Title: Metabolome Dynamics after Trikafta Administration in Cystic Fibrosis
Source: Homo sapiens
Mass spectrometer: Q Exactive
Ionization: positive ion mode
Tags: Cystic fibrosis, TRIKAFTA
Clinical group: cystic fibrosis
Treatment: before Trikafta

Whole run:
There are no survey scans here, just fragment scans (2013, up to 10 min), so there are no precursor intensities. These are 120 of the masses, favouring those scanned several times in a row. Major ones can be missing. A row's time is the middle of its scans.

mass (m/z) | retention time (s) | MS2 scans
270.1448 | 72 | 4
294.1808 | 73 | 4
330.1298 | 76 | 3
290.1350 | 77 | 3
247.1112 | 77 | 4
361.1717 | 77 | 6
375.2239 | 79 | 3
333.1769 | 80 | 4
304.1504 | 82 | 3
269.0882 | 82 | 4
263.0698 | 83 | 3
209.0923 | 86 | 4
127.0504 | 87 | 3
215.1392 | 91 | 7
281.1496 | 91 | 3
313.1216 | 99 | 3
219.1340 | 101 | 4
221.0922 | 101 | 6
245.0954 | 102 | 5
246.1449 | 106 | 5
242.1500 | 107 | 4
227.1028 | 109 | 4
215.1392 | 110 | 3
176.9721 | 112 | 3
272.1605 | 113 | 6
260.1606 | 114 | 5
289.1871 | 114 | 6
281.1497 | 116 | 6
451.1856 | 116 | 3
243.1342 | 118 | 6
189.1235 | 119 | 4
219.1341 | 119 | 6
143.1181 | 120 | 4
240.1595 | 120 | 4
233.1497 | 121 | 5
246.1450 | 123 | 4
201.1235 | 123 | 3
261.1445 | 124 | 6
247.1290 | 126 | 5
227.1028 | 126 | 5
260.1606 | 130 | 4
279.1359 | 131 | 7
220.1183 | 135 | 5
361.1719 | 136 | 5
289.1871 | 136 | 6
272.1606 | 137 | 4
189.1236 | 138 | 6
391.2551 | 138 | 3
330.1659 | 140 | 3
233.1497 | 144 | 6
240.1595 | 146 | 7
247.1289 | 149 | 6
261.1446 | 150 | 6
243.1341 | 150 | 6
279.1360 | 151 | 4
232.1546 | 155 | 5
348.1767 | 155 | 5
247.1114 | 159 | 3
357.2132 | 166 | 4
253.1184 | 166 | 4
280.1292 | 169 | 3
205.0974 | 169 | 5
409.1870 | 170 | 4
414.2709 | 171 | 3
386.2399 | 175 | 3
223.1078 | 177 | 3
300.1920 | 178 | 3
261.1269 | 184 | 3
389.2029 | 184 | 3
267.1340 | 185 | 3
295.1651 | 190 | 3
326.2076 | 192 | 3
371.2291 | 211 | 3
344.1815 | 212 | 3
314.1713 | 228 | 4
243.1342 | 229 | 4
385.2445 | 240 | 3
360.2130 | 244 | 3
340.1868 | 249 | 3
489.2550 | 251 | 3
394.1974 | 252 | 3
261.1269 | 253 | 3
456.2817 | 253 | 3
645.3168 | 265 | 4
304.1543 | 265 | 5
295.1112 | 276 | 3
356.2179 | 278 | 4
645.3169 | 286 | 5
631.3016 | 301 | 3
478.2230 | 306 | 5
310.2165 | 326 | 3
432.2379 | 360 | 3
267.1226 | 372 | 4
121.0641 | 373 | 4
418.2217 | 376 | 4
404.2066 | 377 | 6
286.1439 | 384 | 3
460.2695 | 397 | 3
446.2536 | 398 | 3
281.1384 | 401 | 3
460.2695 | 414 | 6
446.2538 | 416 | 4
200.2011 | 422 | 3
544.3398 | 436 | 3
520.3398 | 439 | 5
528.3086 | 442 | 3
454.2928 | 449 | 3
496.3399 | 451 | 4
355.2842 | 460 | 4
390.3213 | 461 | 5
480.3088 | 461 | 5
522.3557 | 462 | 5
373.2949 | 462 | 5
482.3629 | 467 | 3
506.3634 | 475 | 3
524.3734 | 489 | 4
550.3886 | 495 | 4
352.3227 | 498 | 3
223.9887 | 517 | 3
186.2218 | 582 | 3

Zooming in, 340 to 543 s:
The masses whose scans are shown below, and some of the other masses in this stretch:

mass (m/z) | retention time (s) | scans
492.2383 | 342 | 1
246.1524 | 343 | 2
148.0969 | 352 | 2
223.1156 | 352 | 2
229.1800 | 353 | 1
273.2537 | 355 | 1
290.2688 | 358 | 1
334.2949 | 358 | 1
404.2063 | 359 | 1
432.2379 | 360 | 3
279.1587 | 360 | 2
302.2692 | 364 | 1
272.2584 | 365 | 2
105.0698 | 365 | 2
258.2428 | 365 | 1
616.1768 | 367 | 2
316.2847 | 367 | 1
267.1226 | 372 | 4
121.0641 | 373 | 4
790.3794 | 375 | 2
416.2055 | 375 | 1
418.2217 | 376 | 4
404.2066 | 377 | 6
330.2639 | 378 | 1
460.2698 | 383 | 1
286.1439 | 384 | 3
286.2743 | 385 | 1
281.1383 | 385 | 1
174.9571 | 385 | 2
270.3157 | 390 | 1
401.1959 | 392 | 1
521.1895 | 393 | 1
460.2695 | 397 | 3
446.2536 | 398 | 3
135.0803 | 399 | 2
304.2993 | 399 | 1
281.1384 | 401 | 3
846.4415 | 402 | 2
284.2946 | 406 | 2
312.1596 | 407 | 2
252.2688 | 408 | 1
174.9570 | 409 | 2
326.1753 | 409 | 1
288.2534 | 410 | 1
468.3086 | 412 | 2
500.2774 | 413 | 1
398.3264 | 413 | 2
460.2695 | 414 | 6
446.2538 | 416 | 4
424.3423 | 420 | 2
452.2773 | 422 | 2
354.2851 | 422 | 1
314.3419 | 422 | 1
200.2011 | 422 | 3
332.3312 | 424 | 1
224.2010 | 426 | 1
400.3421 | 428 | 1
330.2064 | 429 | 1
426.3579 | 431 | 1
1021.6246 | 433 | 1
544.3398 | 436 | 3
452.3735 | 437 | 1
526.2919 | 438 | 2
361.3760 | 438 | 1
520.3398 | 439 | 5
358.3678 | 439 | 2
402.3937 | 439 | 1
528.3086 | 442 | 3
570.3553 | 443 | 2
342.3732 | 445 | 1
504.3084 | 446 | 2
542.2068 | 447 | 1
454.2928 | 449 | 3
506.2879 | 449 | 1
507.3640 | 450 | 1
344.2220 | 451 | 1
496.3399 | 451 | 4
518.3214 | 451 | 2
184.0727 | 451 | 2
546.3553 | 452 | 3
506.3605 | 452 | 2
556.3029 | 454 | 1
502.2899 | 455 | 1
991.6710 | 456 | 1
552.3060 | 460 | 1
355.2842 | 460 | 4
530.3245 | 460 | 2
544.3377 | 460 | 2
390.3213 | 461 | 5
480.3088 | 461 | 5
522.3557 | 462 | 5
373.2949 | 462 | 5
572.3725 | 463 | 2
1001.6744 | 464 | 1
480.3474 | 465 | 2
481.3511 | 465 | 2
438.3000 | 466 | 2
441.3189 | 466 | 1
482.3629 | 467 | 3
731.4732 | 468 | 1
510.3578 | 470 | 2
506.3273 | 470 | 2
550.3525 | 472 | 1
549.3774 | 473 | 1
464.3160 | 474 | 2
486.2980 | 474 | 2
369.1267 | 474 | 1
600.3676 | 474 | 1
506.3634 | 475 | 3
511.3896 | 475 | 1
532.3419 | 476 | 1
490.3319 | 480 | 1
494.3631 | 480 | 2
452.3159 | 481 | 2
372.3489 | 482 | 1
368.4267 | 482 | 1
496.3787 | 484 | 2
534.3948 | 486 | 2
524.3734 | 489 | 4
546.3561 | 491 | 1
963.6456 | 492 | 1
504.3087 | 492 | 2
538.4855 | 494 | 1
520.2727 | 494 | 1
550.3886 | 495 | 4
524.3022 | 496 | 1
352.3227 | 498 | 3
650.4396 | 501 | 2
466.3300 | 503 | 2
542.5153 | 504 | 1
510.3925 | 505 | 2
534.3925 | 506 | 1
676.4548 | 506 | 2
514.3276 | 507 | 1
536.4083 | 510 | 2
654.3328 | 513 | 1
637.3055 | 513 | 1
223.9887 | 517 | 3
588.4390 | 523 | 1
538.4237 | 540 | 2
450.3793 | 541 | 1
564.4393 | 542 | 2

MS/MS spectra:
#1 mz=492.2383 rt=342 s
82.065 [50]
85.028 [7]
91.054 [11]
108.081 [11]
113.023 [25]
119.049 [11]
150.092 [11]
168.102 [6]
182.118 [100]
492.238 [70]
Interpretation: Candidate ion formulas, none certain: C29H34NO6+, score 0.83. Assuming C29H34NO6+: peaks explained: 182.118 C10H16NO2+, 168.102 C9H14NO2+, 150.092 C9H12NO+, 119.049 C8H7O+, 113.023 C5H5O3+, 108.081 C7H10N+, 91.054 C7H7+, 85.028 C4H5O2+, 82.065 C5H8N+.

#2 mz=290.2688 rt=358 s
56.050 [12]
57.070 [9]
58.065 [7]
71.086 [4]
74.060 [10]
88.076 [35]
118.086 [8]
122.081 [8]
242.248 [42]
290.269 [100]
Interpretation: Ion formula C16H36NO3+; adduct and structure open. Likely class: Organonitrogen compounds.
Fragment ions: 290.269: C16H36NO3+ (precursor); 242.248: C15H32NO+ (loss of CH4O2); 122.081: C4H12NO3+; 118.086: C5H12NO2+; 88.076: C4H10NO+; 74.060: C3H8NO+; 71.086: C5H11+; 58.065: C3H8N+; 57.070: C4H9+; 56.050: C3H6N+

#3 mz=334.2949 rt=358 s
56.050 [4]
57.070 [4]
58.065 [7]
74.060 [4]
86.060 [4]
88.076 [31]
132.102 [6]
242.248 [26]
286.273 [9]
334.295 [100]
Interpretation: Ion formula C18H40NO4+; adduct and structure open. Likely class: Organonitrogen compounds.
Fragment ions: 334.295: C18H40NO4+ (precursor); 286.273: C17H36NO2+ (loss of CH4O2); 242.248: C15H32NO+ (loss of C3H8O3); 132.102: C6H14NO2+; 88.076: C4H10NO+; 86.060: C4H8NO+; 74.060: C3H8NO+; 58.065: C3H8N+; 57.070: C4H9+; 56.050: C3H6N+

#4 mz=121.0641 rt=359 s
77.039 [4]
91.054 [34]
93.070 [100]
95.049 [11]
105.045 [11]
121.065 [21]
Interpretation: Precursor loses CO to 93.070, CH2O to 91.054. By mass alone: 105.045 C6H5N2+, 95.049 C6H7O+, 93.070 C7H9+, 91.054 C7H7+. Often a marker: 91.054 (benzyl or tropylium); isomers are possible.

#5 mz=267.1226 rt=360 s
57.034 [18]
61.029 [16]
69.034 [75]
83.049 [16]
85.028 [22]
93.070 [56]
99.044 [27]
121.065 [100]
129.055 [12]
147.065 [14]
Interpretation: Ion formula C14H19O5+; adduct and structure open.
Candidates for C14H20O6 [M+H-H2O]+, with the chance of each: Cc1ccc(C2OC(CO)C(O)C(C(O)CO)O2)cc1 6%; Cc1ccc(C2OCC(O)C(C(O)C(O)CO)O2)cc1 6%; none of these 88%
Fragment ions: 147.065: C6H11O4+; 129.055: C6H9O3+; 121.065: C8H9O+; 99.044: C5H7O2+; 93.070: C7H9+; 85.028: C4H5O2+; 83.049: C5H7O+; 69.034: C4H5O+; 61.029: C2H5O2+; 57.034: C3H5O+

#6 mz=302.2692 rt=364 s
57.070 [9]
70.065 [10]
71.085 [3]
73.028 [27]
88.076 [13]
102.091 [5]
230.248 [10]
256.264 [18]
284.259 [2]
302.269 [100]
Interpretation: Ion C17H36NO3+, likely [M+H]+ of C17H35NO3; structure open.
Fragment ions: 302.269: C17H36NO3+ (precursor); 284.259: C17H34NO2+ (loss of H2O); 256.264: C16H34NO+ (loss of CH2O2); 230.248: C14H32NO+ (loss of C3H4O2); 102.091: C5H12NO+; 88.076: C4H10NO+; 73.028: C3H5O2+; 71.085: C5H11+; 70.065: C4H8N+; 57.070: C4H9+

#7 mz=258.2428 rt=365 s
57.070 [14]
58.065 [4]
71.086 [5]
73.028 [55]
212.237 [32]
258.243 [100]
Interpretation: Ion C15H32NO2+, likely [M+H]+ of C15H31NO2; structure open. Likely class: Carboxylic acids and derivatives.
Fragment ions: 258.243: C15H32NO2+ (precursor); 212.237: C14H30N+ (loss of CH2O2); 73.028: C3H5O2+; 71.086: C5H11+; 58.065: C3H8N+; 57.070: C4H9+

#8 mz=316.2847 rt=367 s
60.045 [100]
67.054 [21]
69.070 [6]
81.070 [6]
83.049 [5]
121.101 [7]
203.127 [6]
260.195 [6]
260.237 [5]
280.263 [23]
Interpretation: Ion formula C18H38NO3+; adduct and structure open.
Candidates for C18H37NO3 [M+H]+, with the chance of each: Prosopine, CC(O)CCCCCCCCCCC1CCC(O)C(CO)N1 11%; none of these 89%
Fragment ions: 280.263: C18H34NO+ (loss of 2 H2O); 121.101: C9H13+; 83.049: C5H7O+; 81.070: C6H9+; 69.070: C5H9+; 67.054: C5H7+; 60.045: C2H6NO+

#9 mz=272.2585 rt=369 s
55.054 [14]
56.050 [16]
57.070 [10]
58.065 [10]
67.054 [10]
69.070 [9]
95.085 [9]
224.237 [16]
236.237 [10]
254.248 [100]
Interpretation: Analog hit: SPB 17:1;O2 | [M+H]+ | delta -14.0157 | -CH2. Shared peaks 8, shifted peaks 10. Formula C16H33NO2, [M+H]+. The scaffold is a hypothesis.
Fragment ions: 254.248: C16H32NO+ (loss of H2O); 236.237: C16H30N+ (loss of 2 H2O); 224.237: C15H30N+ (loss of CH4O2); 95.085: C7H11+; 69.070: C5H9+; 67.054: C5H7+; 57.070: C4H9+; 56.050: C3H6N+; 55.054: C4H7+

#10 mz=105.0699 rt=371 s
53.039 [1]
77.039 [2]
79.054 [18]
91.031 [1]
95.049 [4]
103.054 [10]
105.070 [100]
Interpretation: Ion formula C8H9+; adduct and structure open.
Fragment ions: 105.070: C8H9+ (precursor); 79.054: C6H7+ (loss of C2H2); 77.039: C6H5+ (loss of C2H4); 53.039: C4H5+ (loss of C4H4)

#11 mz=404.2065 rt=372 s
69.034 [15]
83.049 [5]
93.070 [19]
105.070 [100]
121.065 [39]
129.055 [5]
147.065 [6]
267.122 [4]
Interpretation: Ion C22H30NO6+, likely [M+NH4]+ of C22H26O6; structure open.
Candidates for C22H26O6 [M+NH4]+, with the chance of each: Cc1ccc(C2OC3COC(c4ccc(C)cc4)OC3C(C(O)CO)O2)cc1 47%; Cc1ccc(C2OCC(C(O)C(O)C3COC(c4ccc(C)cc4)O3)O2)cc1 9%; Cc1ccccc1C1OC2COC(c3ccccc3C)OC2C(C(O)CO)O1 4%; Cc1ccc(C2OCC(C3OC(c4ccc(C)cc4)OC3C(O)CO)O2)cc1 3%; none of these 37%
Fragment ions: 267.122: C14H19O5+; 147.065: C6H11O4+; 129.055: C6H9O3+; 121.065: C8H9O+; 105.070: C8H9+; 93.070: C7H9+; 83.049: C5H7O+; 69.034: C4H5O+

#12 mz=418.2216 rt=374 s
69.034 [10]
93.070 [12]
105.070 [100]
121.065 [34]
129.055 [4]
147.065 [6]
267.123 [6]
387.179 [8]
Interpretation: Level 4: C22H29N5O2 | [M+Na]+.
Fragment ions: 387.179: C21H24N4NaO2+ (loss of CH5N); 121.065: C8H9O+; 105.070: C8H9+; 93.070: C7H9+; 69.034: C4H5O+

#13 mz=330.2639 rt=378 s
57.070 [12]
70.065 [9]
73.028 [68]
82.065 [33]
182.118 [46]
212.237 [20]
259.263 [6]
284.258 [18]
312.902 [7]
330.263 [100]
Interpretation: Ion formula C18H36NO4+; adduct and structure open. A better scan would help confirm this.
Fragment ions: 330.263: C18H36NO4+ (precursor); 284.258: C17H34NO2+ (loss of CH2O2); 259.263: C16H35O2+ (loss of C2HNO2); 212.237: C14H30N+; 82.065: C5H8N+; 73.028: C3H5O2+; 70.065: C4H8N+; 57.070: C4H9+

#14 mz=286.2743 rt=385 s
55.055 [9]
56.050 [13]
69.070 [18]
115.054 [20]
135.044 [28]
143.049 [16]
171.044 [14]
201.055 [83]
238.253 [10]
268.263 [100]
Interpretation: Ion C17H36NO2+, likely [M+H]+ of C17H35NO2; structure open.

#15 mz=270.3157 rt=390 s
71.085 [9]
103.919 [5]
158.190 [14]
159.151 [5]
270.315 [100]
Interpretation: Ion formula C18H40N+; adduct and structure open. Likely class: Organonitrogen compounds.
Fragment ions: 270.315: C18H40N+ (precursor); 158.190: C10H24N+; 71.085: C5H11+

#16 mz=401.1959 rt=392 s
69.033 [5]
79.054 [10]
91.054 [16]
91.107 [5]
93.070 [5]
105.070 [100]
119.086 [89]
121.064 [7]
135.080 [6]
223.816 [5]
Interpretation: Tentatively CCc1ccc(C2OC3COC(c4ccc(C)cc4)OC3C(C(O)CO)O2)cc1 or a related isomer (C23H28O6, [M+H]+).
Candidates for C23H28O6 [M+H]+, with the chance of each: CCc1ccc(C2OC3COC(c4ccc(C)cc4)OC3C(C(O)CO)O2)cc1 18%; CCc1ccc(C2OCC3OC(c4ccc(C)cc4)OC(C(O)CO)C3O2)cc1 13%; Cc1ccc(C2OCC3OC(c4ccc(C)c(C)c4)OC(C(O)CO)C3O2)cc1 10%; Cc1ccc(C2OC3COC(c4ccc(C)c(C)c4)OC3C(C(O)CO)O2)cc1 6%; none of these 53%
Fragment ions: 135.080: C9H11O+; 121.064: C8H9O+; 119.086: C9H11+; 105.070: C8H9+; 93.070: C7H9+; 91.054: C7H7+; 79.054: C6H7+; 69.033: C4H5O+

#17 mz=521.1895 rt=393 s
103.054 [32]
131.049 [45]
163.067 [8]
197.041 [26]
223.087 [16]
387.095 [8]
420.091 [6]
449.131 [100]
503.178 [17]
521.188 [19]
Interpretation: Level 2: Tezacaftor | C26H27F3N2O6 | [M+H]+ | CC(C)(CO)c1cc2cc(NC(=O)C3(c4ccc5c(c4)OC(F)(F)O5)CC3)c(F)cc2n1CC(O)CO. Class: Organoheterocyclic compounds > Indoles and derivatives.
Fragment ions: 521.188: C26H28F3N2O6+ (precursor); 503.178: C26H26F3N2O5+ (loss of H2O); 449.131: C22H20F3N2O5+ (loss of C4H8O); 197.041: C10H7F2O2+ (*C1(c2ccc3c(c2)OC(F)(F)O3)CC1); 163.067: C9H8FN2+; 131.049: C9H7O+; 103.054: C8H7+

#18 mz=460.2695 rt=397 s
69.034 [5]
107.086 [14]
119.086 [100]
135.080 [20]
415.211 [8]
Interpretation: The ion is best explained as C26H38NO6+.
Fragment ions: 415.211: C24H31O6+ (loss of C2H7N); 135.080: C9H11O+; 119.086: C9H11+; 107.086: C8H11+; 69.034: C4H5O+

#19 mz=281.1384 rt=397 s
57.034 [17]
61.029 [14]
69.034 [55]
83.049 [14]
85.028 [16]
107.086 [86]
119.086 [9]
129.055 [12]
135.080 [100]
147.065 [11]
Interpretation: Ion formula C15H21O5+; adduct and structure open.
Candidates for C15H22O6 [M+H-H2O]+, with the chance of each: Cc1ccc(C2OC(CO)C(O)C(C(O)CO)O2)cc1C 27%; Cc1ccc(C2OCC(O)C(C(O)C(O)CO)O2)cc1C 9%; Cc1ccc(C2OCC(O)C(C(O)C(O)CO)O2)c(C)c1 7%; none of these 57%
Fragment ions: 147.065: C6H11O4+; 135.080: C9H11O+; 129.055: C6H9O3+; 119.086: C9H11+; 107.086: C8H11+; 85.028: C4H5O2+; 83.049: C5H7O+; 69.034: C4H5O+; 61.029: C2H5O2+; 57.034: C3H5O+

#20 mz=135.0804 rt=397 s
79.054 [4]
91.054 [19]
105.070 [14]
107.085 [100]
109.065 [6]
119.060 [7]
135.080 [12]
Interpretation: Ion formula C9H11O+; adduct and structure open. Likely class: Benzene and substituted derivatives.
Fragment ions: 135.080: C9H11O+ (precursor); 109.065: C7H9O+ (loss of C2H2); 107.085: C8H11+ (loss of CO); 105.070: C8H9+ (loss of CH2O); 91.054: C7H7+ (loss of C2H4O); 79.054: C6H7+ (loss of C3H4O)

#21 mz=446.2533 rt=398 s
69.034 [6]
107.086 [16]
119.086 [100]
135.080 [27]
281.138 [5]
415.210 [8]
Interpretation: Ion C25H36NO6+, likely [M+NH4]+ of C25H32O6; structure open.
Candidates for C25H32O6 [M+NH4]+, with the chance of each: Cc1ccc(C2OC(C(O)CO)C3OC(c4ccc(C)c(C)c4)OC(C)C3O2)cc1C 13%; Cc1ccc(C2OC3COC(c4ccc(C(C)C)cc4)OC3C(C(O)CO)O2)cc1C 9%; Cc1ccc(C2OCC3OC(c4ccc(C(C)C)cc4)OC(C(O)CO)C3O2)cc1C 5%; none of these 73%
Fragment ions: 415.210: C24H31O6+ (loss of CH5N); 281.138: C15H21O5+; 135.080: C9H11O+; 119.086: C9H11+; 107.086: C8H11+; 69.034: C4H5O+

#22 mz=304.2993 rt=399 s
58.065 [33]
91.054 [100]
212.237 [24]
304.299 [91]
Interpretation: Benzododecinium, CCCCCCCCCCCC[N+](C)(C)Cc1ccccc1 or a close isomer (C21H38N, [M]+). Likely class: Benzene and substituted derivatives.
Fragment ions: 304.299: C21H38N+ (precursor); 212.237: C14H30N+ (loss of C7H8); 91.054: C7H7+; 58.065: C3H8N+

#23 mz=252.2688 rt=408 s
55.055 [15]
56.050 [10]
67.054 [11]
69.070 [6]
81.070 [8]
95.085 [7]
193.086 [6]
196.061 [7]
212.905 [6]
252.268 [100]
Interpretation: Ion C17H34N+, likely [M+H]+ of C17H33N; structure open.
Candidates for C17H33N [M+H]+, with the chance of each: 2-methyl-6-[(E)-undec-2-enyl]piperidine, CCCCCCCCC=CCC1CCCC(C)N1 24%; C=CCCCC1CCCC(CCCCCCC)N1 (in silico) 3%; none of these 73%
Fragment ions: 252.268: C17H34N+ (precursor); 95.085: C7H11+; 81.070: C6H9+; 69.070: C5H9+; 67.054: C5H7+; 56.050: C3H6N+; 55.055: C4H7+

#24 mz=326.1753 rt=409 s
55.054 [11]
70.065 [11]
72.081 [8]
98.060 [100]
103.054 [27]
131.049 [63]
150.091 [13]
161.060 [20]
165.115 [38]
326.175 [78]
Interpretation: Ion formula C20H24NO3+; adduct and structure open. Likely class: Benzodioxoles.
Fragment ions: 326.175: C20H24NO3+ (precursor); 165.115: C10H15NO+•; 161.060: C10H9O2+; 150.091: C9H12NO+; 131.049: C9H7O+; 103.054: C8H7+; 98.060: C5H8NO+; 72.081: C4H10N+; 70.065: C4H8N+; 55.054: C4H7+

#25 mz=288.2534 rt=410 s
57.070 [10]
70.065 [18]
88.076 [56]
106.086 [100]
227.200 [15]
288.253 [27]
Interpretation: Lauryl diethanolamide, C16H33NO3, [M+H]+, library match (level 2). SMILES C(CO)N(CCO)C(=O)CCCCCCCCCCC Chain isomers are possible. Compound class: Lipids and lipid-like molecules / Fatty Acyls.
Fragment ions: 288.253: C16H34NO3+ (precursor); 227.200: C14H27O2+ (loss of C2H7NO); 106.086: C4H12NO2+; 88.076: C4H10NO+; 70.065: C4H8N+; 57.070: C4H9+

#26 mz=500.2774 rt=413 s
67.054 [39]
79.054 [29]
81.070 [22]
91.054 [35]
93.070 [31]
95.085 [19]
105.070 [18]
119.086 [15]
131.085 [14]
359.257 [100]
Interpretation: lysophosphatidylethanolamine; LPE 20:5; C25H42NO7P; [M+H]+.
Fragment ions: 359.257: C23H35O3+; 131.085: C10H11+; 119.086: C9H11+; 105.070: C8H9+; 95.085: C7H11+; 93.070: C7H9+; 91.054: C7H7+; 81.070: C6H9+; 79.054: C6H7+; 67.054: C5H7+

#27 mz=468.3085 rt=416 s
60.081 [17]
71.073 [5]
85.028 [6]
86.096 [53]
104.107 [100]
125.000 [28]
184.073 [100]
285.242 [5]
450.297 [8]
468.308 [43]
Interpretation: Lipid: LPC 14:0 (C22H46NO7P, [M+H]+).
Fragment ions: 468.308: C22H47NO7P+ (precursor); 450.297: C22H45NO6P+ (loss of H2O); 285.242: C17H33O3+; 184.073: C5H15NO4P+; 125.000: C2H6O4P+; 104.107: C5H14NO+; 86.096: C5H12N+; 85.028: C4H5O2+; 60.081: C3H10N+

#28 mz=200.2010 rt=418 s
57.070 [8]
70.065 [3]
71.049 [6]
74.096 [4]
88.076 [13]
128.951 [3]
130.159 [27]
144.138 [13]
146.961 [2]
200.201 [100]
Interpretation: Ion C12H26NO+, likely [M+H]+ of C12H25NO; structure open.
Candidates for C12H25NO [M+H]+, with the chance of each: N,N-dibutylbutanamide, CCCCN(CCCC)C(=O)CCC 47%; none of these 53%
Fragment ions: 200.201: C12H26NO+ (precursor); 144.138: C8H18NO+ (loss of C4H8); 130.159: C8H20N+ (loss of C4H6O); 88.076: C4H10NO+; 74.096: C4H12N+; 71.049: C4H7O+; 70.065: C4H8N+; 57.070: C4H9+

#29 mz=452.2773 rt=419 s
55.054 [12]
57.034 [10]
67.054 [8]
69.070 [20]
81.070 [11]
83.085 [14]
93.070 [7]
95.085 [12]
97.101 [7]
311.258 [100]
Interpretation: Level 3: LPE 16:1 | C21H42NO7P | [M+H]+.
Fragment ions: 311.258: C19H35O3+; 97.101: C7H13+; 95.085: C7H11+; 93.070: C7H9+; 83.085: C6H11+; 81.070: C6H9+; 69.070: C5H9+; 67.054: C5H7+; 57.034: C3H5O+; 55.054: C4H7+

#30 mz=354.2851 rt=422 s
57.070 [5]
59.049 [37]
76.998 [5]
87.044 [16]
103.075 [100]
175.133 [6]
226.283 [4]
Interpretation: Ion C17H40NO6+, likely [M+NH4]+ of C17H36O6; structure open. Likely class: Organooxygen compounds.
Candidates for C17H36O6 [M+NH4]+, with the chance of each: CCCCOCCOCCOCOCCOCCOCCCC 42%; none of these 58%
Fragment ions: 175.133: C9H19O3+; 103.075: C5H11O2+; 87.044: C4H7O2+; 59.049: C3H7O+; 57.070: C4H9+

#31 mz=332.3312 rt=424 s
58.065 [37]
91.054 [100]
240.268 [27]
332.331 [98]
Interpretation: Ion formula C23H42N+; adduct and structure open. Likely class: Benzene and substituted derivatives.
Fragment ions: 332.331: C23H42N+ (precursor); 240.268: C16H34N+ (loss of C7H8); 91.054: C7H7+; 58.065: C3H8N+

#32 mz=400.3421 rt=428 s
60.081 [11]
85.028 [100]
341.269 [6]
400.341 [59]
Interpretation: Ion formula C23H46NO4+; adduct and structure open. Likely class: Fatty Acyls.
Fragment ions: 400.341: C23H46NO4+ (precursor); 341.269: C20H37O4+ (loss of C3H9N); 85.028: C4H5O2+; 60.081: C3H10N+

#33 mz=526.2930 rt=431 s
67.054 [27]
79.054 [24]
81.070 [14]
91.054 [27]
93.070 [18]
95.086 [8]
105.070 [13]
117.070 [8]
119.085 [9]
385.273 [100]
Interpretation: lysophosphatidylethanolamine; LPE 22:6; C27H44NO7P; [M+H]+.
Fragment ions: 385.273: C25H37O3+; 119.085: C9H11+; 117.070: C9H9+; 105.070: C8H9+; 95.086: C7H11+; 93.070: C7H9+; 91.054: C7H7+; 81.070: C6H9+; 79.054: C6H7+; 67.054: C5H7+

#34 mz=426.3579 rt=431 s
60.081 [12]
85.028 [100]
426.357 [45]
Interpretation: Ion formula C25H48NO4+; adduct and structure open. Likely class: Fatty Acyls.
Fragment ions: 426.357: C25H48NO4+ (precursor); 85.028: C4H5O2+; 60.081: C3H10N+

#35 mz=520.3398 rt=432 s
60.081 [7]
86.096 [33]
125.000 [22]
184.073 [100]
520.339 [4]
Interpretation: [M+H]+ of LPC 18:2, C26H50NO7P (rule-based lipid annotation).
Fragment ions: 520.339: C26H51NO7P+ (precursor); 184.073: C5H15NO4P+; 125.000: C2H6O4P+; 86.096: C5H12N+; 60.081: C3H10N+

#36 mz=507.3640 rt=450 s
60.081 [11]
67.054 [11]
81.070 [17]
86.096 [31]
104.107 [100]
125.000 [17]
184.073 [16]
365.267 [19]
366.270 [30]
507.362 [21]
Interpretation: A weak lead: LPC O-18:2, C26H52NO6P, [M+H]+. The selected precursor is its M+1 isotope peak.

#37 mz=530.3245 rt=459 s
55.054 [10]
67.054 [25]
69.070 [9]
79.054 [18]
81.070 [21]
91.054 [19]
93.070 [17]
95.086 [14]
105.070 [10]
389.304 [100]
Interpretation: LPE 22:4, C27H48NO7P, [M+H]+; lysophosphatidylethanolamine by its class-specific fragments. Double-bond position and branching are not determined.
Fragment ions: 389.304: C25H41O3+; 105.070: C8H9+; 95.086: C7H11+; 93.070: C7H9+; 91.054: C7H7+; 81.070: C6H9+; 79.054: C6H7+; 69.070: C5H9+; 67.054: C5H7+; 55.054: C4H7+

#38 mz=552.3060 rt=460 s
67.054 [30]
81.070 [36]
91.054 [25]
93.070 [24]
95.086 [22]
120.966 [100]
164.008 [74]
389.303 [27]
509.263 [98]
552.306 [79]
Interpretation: Elutes with scan 37, and together they fit one molecule, C27H48NO7P, as [M+H]+ there and [M+Na]+ here. The ion is then C27H48NNaO7P+.
Fragment ions: 552.306: C27H48NNaO7P+ (precursor); 509.263: C25H43NaO7P+ (loss of C2H5N); 389.303: C23H42NaO3+; 164.008: C2H8NNaO4P+; 95.086: C7H11+; 93.070: C7H9+; 91.054: C7H7+; 81.070: C6H9+; 67.054: C5H7+

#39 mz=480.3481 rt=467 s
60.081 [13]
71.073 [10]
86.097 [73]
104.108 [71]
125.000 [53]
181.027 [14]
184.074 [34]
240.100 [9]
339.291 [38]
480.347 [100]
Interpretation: By mass alone: 104.108 C5H14NO+, 86.097 C5H12N+, 60.081 C3H10N+. Often a marker: 104.108 (choline); isomers are possible.

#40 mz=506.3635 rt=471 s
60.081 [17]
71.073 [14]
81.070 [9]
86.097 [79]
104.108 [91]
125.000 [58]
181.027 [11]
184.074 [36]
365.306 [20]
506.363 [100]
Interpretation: By mass alone: 104.108 C5H14NO+, 86.097 C5H12N+, 81.070 C6H9+, 60.081 C3H10N+. Often a marker: 104.108 (choline); isomers are possible.

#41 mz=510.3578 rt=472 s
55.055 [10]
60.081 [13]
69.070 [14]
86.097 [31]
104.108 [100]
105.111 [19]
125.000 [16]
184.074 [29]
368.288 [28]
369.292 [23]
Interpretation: The ion is best explained as C25H53NO7P+.
Fragment ions: 184.074: C5H15NO4P+; 125.000: C2H6O4P+; 104.108: C5H14NO+; 86.097: C5H12N+; 69.070: C5H9+; 60.081: C3H10N+; 55.055: C4H7+

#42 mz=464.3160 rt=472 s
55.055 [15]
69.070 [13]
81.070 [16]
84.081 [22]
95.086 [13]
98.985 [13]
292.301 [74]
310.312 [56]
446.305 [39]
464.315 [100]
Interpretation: Ion C23H47NO6P+, likely [M+H]+ of C23H46NO6P; structure open. Likely class: Glycerophospholipids.
Candidates for C23H46NO6P [M+H]+, with the chance of each: CCCCCC=CCC=CCCCCCCCCNCCOP(=O)(O)OCC(O)CO (in silico) 13%; none of these 87%
Fragment ions: 464.315: C23H47NO6P+ (precursor); 446.305: C23H45NO5P+ (loss of H2O); 98.985: H4O4P+; 95.086: C7H11+; 84.081: C5H10N+; 81.070: C6H9+; 69.070: C5H9+; 55.055: C4H7+

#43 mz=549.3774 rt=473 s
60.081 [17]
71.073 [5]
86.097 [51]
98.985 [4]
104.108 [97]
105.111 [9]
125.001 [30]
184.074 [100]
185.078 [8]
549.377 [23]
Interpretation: By mass alone: 104.108 C5H14NO+, 86.097 C5H12N+, 60.081 C3H10N+. Often a marker: 104.108 (choline); isomers are possible.

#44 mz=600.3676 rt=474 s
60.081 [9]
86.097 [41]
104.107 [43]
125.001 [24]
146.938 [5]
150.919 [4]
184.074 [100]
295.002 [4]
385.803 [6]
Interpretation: By mass alone: 104.107 C5H14NO+, 86.097 C5H12N+, 60.081 C3H10N+. Often a marker: 104.107 (choline); isomers are possible.

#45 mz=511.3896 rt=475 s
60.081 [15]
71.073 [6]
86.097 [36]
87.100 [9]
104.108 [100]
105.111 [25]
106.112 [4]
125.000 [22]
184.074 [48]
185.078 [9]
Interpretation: By mass alone: 104.108 C5H14NO+, 86.097 C5H12N+, 60.081 C3H10N+. Often a marker: 104.108 (choline); isomers are possible.

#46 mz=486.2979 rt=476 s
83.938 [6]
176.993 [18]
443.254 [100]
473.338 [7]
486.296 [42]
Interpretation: Elutes with scan 42, and the two masses fit one molecule, C23H46NO6P, as [M+H]+ there and [M+Na]+ here. Probably LPE O-18:2, C23H46NO6P, as [M+Na]+. Another ion of the same compound would help confirm this.
Fragment ions: 486.296: C23H46NNaO6P+ (precursor); 443.254: C21H41NaO6P+ (loss of C2H5N); 176.993: C3H7NaO5P+

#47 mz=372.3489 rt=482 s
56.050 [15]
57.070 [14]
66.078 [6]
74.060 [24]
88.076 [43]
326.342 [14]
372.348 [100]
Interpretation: Ion formula probably C22H46NO3+. A better scan would help confirm this.
Candidates for C22H45NO3 [M+H]+, with the chance of each: 2-[2-hydroxyethyl(octadecyl)amino]acetic acid, CCCCCCCCCCCCCCCCCCN(CCO)CC(=O)O 20%; none of these 80%
Fragment ions: 372.348: C22H46NO3+ (precursor); 326.342: C21H44NO+ (loss of CH2O2); 88.076: C4H10NO+; 74.060: C3H8NO+; 57.070: C4H9+; 56.050: C3H6N+

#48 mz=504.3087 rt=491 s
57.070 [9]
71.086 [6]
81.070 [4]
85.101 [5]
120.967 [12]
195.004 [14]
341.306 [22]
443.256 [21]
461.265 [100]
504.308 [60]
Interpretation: Lipid LPE 18:0 (C23H48NO7P, [M+Na]+); chains and positions are not fixed.
Fragment ions: 504.308: C23H48NNaO7P+ (precursor); 461.265: C21H43NaO7P+ (loss of C2H5N); 341.306: C21H41O3+; 85.101: C6H13+; 81.070: C6H9+; 71.086: C5H11+; 57.070: C4H9+

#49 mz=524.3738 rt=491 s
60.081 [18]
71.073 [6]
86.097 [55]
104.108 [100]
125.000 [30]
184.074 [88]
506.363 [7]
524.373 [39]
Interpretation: Lipid: LPC 18:0 (C26H54NO7P, [M+H]+).
Fragment ions: 524.373: C26H55NO7P+ (precursor); 184.074: C5H15NO4P+; 125.000: C2H6O4P+; 104.108: C5H14NO+; 86.097: C5H12N+; 60.081: C3H10N+

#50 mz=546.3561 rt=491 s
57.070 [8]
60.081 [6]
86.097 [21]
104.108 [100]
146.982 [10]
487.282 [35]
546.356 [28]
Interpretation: Appears at about the same time as scan 49, and together they fit one molecule, C26H54NO7P, as [M+H]+ there and [M+Na]+ here. That would make the ion C26H54NNaO7P+.
Fragment ions: 546.356: C26H54NNaO7P+ (precursor); 146.982: C2H5NaO4P+; 104.108: C5H14NO+; 86.097: C5H12N+; 60.081: C3H10N+; 57.070: C4H9+

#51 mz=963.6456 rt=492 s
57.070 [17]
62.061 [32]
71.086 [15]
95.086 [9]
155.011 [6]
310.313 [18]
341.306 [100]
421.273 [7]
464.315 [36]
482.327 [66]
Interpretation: Comes out with scan 48, and the two masses fit one molecule, C23H48NO7P, as [M+Na]+ there and [2M+H]+ here. That would make the ion C46H97N2O14P2+.
Fragment ions: 482.327: C30H44NO4+; 155.011: C3H8O5P+; 95.086: C7H11+; 71.086: C5H11+; 62.061: C2H8NO+; 57.070: C4H9+

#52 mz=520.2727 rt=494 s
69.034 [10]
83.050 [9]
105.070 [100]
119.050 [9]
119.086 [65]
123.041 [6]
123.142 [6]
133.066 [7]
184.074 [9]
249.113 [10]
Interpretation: By mass alone: 105.070 C8H9+, 83.050 C5H7O+, 69.034 C4H5O+.

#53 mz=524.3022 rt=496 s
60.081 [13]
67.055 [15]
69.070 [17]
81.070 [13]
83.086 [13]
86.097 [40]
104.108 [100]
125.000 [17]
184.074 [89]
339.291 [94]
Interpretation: By mass alone: 86.097 C5H12N+, 83.086 C6H11+, 81.070 C6H9+, 69.070 C5H9+, 67.055 C5H7+, 60.081 C3H10N+.

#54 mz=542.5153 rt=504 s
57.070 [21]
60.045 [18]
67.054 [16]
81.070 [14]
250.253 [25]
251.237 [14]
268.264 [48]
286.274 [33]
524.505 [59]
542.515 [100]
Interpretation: A weak lead: Cer 33:0;O3, C33H67NO4, [M+H]+.
Fragment ions: 542.515: C33H68NO4+ (precursor); 524.505: C33H66NO3+ (loss of H2O); 286.274: C17H36NO2+; 268.264: C17H34NO+; 251.237: C17H31O+; 250.253: C17H32N+; 81.070: C6H9+; 67.054: C5H7+; 60.045: C2H6NO+; 57.070: C4H9+

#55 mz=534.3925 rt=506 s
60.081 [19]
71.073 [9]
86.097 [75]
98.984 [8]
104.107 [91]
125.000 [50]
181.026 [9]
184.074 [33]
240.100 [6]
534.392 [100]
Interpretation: A weak lead: LPC O-20:2, C28H56NO6P, [M+H]+.
Fragment ions: 534.392: C28H57NO6P+ (precursor); 240.100: C8H19NO5P+; 184.074: C5H15NO4P+; 181.026: C5H10O5P+; 125.000: C2H6O4P+; 104.107: C5H14NO+; 98.984: H4O4P+; 86.097: C5H12N+; 60.081: C3H10N+

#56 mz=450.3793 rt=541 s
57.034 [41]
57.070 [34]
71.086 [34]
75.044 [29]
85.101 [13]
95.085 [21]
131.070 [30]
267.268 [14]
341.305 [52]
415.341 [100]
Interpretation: Tentatively 3-(2,3-Dihydroxypropoxy)-2-hydroxypropyl stearate, CCCCCCCCCCCCCCCCCC(=O)OCC(O)COCC(O)CO or a related isomer (C24H48O6, [M+NH4]+). Likely class: Glycerolipids.
Fragment ions: 415.341: C24H47O5+ (loss of H2O + NH3); 341.305: C21H41O3+; 131.070: C6H11O3+; 95.085: C7H11+; 85.101: C6H13+; 75.044: C3H7O2+; 71.086: C5H11+; 57.070: C4H9+; 57.034: C3H5O+

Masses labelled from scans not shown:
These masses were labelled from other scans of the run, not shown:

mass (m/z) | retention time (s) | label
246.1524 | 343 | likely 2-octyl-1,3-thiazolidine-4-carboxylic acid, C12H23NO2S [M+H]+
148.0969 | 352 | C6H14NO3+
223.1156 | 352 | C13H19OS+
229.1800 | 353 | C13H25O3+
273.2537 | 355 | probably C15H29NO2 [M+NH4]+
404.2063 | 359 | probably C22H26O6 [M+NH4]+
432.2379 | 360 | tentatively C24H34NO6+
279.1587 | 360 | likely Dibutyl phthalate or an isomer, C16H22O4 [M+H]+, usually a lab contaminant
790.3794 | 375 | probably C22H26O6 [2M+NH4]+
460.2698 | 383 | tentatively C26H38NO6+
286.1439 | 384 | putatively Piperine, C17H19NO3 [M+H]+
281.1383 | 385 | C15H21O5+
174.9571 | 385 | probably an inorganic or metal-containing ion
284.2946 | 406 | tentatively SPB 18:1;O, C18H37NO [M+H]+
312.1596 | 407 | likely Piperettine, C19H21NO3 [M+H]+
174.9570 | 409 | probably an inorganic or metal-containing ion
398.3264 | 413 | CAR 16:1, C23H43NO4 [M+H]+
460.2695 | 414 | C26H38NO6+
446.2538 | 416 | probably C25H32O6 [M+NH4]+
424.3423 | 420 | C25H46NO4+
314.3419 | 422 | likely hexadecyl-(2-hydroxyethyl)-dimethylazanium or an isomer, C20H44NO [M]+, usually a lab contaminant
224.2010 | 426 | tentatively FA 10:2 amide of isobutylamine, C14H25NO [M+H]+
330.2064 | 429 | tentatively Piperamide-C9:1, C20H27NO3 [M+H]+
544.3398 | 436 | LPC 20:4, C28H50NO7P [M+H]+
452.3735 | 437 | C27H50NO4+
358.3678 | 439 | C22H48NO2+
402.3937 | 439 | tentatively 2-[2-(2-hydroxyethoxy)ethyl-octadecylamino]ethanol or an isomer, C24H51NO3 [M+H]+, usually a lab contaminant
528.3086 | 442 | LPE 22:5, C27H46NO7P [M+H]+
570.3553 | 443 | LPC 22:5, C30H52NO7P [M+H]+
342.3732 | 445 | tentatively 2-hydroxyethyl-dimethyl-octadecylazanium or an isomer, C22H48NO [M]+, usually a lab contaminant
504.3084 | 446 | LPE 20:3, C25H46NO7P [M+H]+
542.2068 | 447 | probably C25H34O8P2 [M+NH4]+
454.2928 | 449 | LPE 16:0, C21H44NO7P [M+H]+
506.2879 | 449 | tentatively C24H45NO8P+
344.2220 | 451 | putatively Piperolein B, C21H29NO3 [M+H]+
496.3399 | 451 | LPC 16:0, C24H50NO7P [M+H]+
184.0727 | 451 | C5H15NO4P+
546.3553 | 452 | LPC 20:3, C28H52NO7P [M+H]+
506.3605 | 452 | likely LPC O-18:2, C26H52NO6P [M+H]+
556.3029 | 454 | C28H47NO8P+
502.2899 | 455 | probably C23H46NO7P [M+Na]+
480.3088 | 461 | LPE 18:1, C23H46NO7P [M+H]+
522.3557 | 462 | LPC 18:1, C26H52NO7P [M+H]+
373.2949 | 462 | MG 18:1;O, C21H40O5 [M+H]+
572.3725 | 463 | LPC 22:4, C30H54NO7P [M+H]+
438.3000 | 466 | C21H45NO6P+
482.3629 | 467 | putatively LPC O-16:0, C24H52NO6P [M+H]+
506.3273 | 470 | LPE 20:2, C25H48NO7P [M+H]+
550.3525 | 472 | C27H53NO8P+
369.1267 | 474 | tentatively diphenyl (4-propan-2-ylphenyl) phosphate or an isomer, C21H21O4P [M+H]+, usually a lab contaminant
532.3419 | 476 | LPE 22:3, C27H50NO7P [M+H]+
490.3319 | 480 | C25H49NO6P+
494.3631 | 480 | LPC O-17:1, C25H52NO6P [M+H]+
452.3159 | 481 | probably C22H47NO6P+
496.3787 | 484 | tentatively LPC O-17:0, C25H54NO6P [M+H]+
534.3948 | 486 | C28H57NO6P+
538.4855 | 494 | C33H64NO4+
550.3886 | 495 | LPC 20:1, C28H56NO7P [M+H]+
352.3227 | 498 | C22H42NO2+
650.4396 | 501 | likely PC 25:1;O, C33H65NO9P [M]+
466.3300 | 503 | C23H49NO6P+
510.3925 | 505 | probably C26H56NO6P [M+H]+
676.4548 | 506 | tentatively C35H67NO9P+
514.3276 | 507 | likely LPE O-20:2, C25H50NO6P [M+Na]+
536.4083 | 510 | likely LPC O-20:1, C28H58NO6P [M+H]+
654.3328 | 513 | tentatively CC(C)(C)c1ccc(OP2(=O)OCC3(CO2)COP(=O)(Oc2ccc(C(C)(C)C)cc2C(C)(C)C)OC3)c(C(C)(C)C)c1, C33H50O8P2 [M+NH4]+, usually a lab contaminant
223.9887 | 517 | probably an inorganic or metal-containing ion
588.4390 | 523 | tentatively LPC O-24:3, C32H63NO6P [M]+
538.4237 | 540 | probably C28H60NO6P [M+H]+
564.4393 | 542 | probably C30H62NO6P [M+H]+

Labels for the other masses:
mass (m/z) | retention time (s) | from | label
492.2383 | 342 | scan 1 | unassigned
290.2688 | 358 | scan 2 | C16H36NO3+
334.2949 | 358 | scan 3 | C18H40NO4+
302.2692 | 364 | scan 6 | probably C17H35NO3 [M+H]+
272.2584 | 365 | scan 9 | probably C16H33NO2 [M+H]+
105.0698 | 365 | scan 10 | C8H9+
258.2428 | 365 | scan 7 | probably C15H31NO2 [M+H]+
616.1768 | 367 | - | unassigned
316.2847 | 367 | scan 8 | C18H38NO3+
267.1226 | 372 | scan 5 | C14H19O5+
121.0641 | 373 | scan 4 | unassigned
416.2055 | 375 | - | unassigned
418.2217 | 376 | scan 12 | probably C22H29N5O2 [M+Na]+
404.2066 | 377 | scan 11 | probably C22H26O6 [M+NH4]+
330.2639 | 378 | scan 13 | probably C18H36NO4+
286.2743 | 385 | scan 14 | probably C17H35NO2 [M+H]+
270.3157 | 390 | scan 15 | C18H40N+
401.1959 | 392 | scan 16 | tentatively CCc1ccc(C2OC3COC(c4ccc(C)cc4)OC3C(C(O)CO)O2)cc1 or an isomer, C23H28O6 [M+H]+
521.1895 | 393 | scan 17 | putatively Tezacaftor, C26H27F3N2O6 [M+H]+
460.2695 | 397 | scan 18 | C26H38NO6+
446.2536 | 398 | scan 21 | probably C25H32O6 [M+NH4]+
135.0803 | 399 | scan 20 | C9H11O+
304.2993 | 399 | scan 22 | Benzododecinium or an isomer, C21H38N [M]+, usually a lab contaminant
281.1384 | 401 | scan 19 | C15H21O5+
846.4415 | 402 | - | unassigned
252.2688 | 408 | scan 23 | probably C17H33N [M+H]+
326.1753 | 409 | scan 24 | C20H24NO3+
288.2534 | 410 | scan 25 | putatively Lauryl diethanolamide or an isomer, C16H33NO3 [M+H]+, usually a lab contaminant
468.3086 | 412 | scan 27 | LPC 14:0, C22H46NO7P [M+H]+
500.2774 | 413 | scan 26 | LPE 20:5, C25H42NO7P [M+H]+
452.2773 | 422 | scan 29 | LPE 16:1, C21H42NO7P [M+H]+
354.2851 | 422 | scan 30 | probably C17H36O6 [M+NH4]+
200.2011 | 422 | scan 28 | probably C12H25NO [M+H]+
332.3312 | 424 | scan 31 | C23H42N+
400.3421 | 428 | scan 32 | C23H46NO4+
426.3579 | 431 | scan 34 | C25H48NO4+
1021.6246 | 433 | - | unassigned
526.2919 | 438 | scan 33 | LPE 22:6, C27H44NO7P [M+H]+
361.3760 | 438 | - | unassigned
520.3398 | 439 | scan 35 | LPC 18:2, C26H50NO7P [M+H]+
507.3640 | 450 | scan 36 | perhaps an isotope peak of C26H53NO6P+
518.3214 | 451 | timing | probably [M+Na]+ of the molecule that gives 496.3399 (LPC 16:0)
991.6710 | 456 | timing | probably [2M+H]+ of the molecule that gives 496.3399 (LPC 16:0)
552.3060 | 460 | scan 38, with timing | probably [M+Na]+ of the molecule that gives 530.3245 (LPE 22:4)
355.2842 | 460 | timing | probably [M+H-H2O]+ of the molecule that gives 373.2949 (MG 18:1;O)
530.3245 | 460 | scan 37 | LPE 22:4, C27H48NO7P [M+H]+
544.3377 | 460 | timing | probably [M+Na]+ of the molecule that gives 522.3557 (LPC 18:1)
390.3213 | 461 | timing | probably [M+NH4]+ of the molecule that gives 373.2949 (MG 18:1;O)
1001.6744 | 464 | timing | probably [2M+K]+ of the molecule that gives 482.3629 (putatively LPC O-16:0)
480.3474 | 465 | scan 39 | unassigned
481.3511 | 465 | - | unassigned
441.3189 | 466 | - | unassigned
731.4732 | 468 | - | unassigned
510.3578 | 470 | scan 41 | C25H53NO7P+
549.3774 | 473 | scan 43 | unassigned
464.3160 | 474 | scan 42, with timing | probably [M+H]+ of the molecule that gives 486.2980 (likely LPE O-18:2)
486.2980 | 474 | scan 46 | likely LPE O-18:2, C23H46NO6P [M+Na]+
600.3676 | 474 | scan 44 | unassigned
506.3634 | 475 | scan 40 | unassigned
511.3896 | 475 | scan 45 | unassigned
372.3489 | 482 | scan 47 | tentatively C22H46NO3+
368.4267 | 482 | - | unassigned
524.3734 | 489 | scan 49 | LPC 18:0, C26H54NO7P [M+H]+
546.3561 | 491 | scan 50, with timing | probably [M+Na]+ of the molecule that gives 524.3734 (LPC 18:0)
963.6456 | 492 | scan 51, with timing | probably [2M+H]+ of the molecule that gives 504.3087 (LPE 18:0)
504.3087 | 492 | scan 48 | LPE 18:0, C23H48NO7P [M+Na]+
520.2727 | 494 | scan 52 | unassigned
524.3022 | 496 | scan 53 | unassigned
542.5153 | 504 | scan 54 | tentatively Cer 33:0;O3, C33H67NO4 [M+H]+
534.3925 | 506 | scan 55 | tentatively LPC O-20:2, C28H56NO6P [M+H]+
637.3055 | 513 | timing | probably [M+H]+ of the molecule that gives 654.3328 (C33H50O8P2), usually a lab contaminant
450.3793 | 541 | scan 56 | tentatively 3-(2,3-Dihydroxypropoxy)-2-hydroxypropyl stearate or an isomer, C24H48O6 [M+NH4]+, usually a lab contaminant

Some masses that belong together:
- At 451 s, 3 masses probably come from one molecule, LPC 16:0 (C24H50NO7P): 496.3399 [M+H]+, 518.3214 [M+Na]+ and 991.6710 [2M+H]+.
- At 460 s, 2 masses probably come from one molecule, LPE 22:4 (C27H48NO7P): 530.3245 [M+H]+ and 552.3060 [M+Na]+.
- At 462 s, 2 masses probably come from one molecule, LPC 18:1 (C26H52NO7P): 522.3557 [M+H]+ and 544.3377 [M+Na]+.
- At 462 s, 3 masses probably come from one molecule, MG 18:1;O (C21H40O5): 373.2949 [M+H]+, 390.3213 [M+NH4]+ and 355.2842 [M+H-H2O]+.
- At 467 s, 2 masses probably come from one molecule, putatively LPC O-16:0 (C24H52NO6P): 482.3629 [M+H]+ and 1001.6744 [2M+K]+.
- At 474 s, 2 masses probably come from one molecule, likely LPE O-18:2 (C23H46NO6P): 486.2980 [M+Na]+ and 464.3160 [M+H]+.
- At 489 s, 2 masses probably come from one molecule, LPC 18:0 (C26H54NO7P): 524.3734 [M+H]+ and 546.3561 [M+Na]+.
- At 492 s, 2 masses probably come from one molecule, LPE 18:0 (C23H48NO7P): 504.3087 [M+Na]+ and 963.6456 [2M+H]+.
- At 513 s, 2 masses probably come from one molecule, tentatively CC(C)(C)c1ccc(OP2(=O)OCC3(CO2)COP(=O)(Oc2ccc(C(C)(C)C)cc2C(C)(C)C)OC3)c(C(C)(C)C)c1 (C33H50O8P2), usually a lab contaminant: 654.3328 [M+NH4]+ and 637.3055 [M+H]+.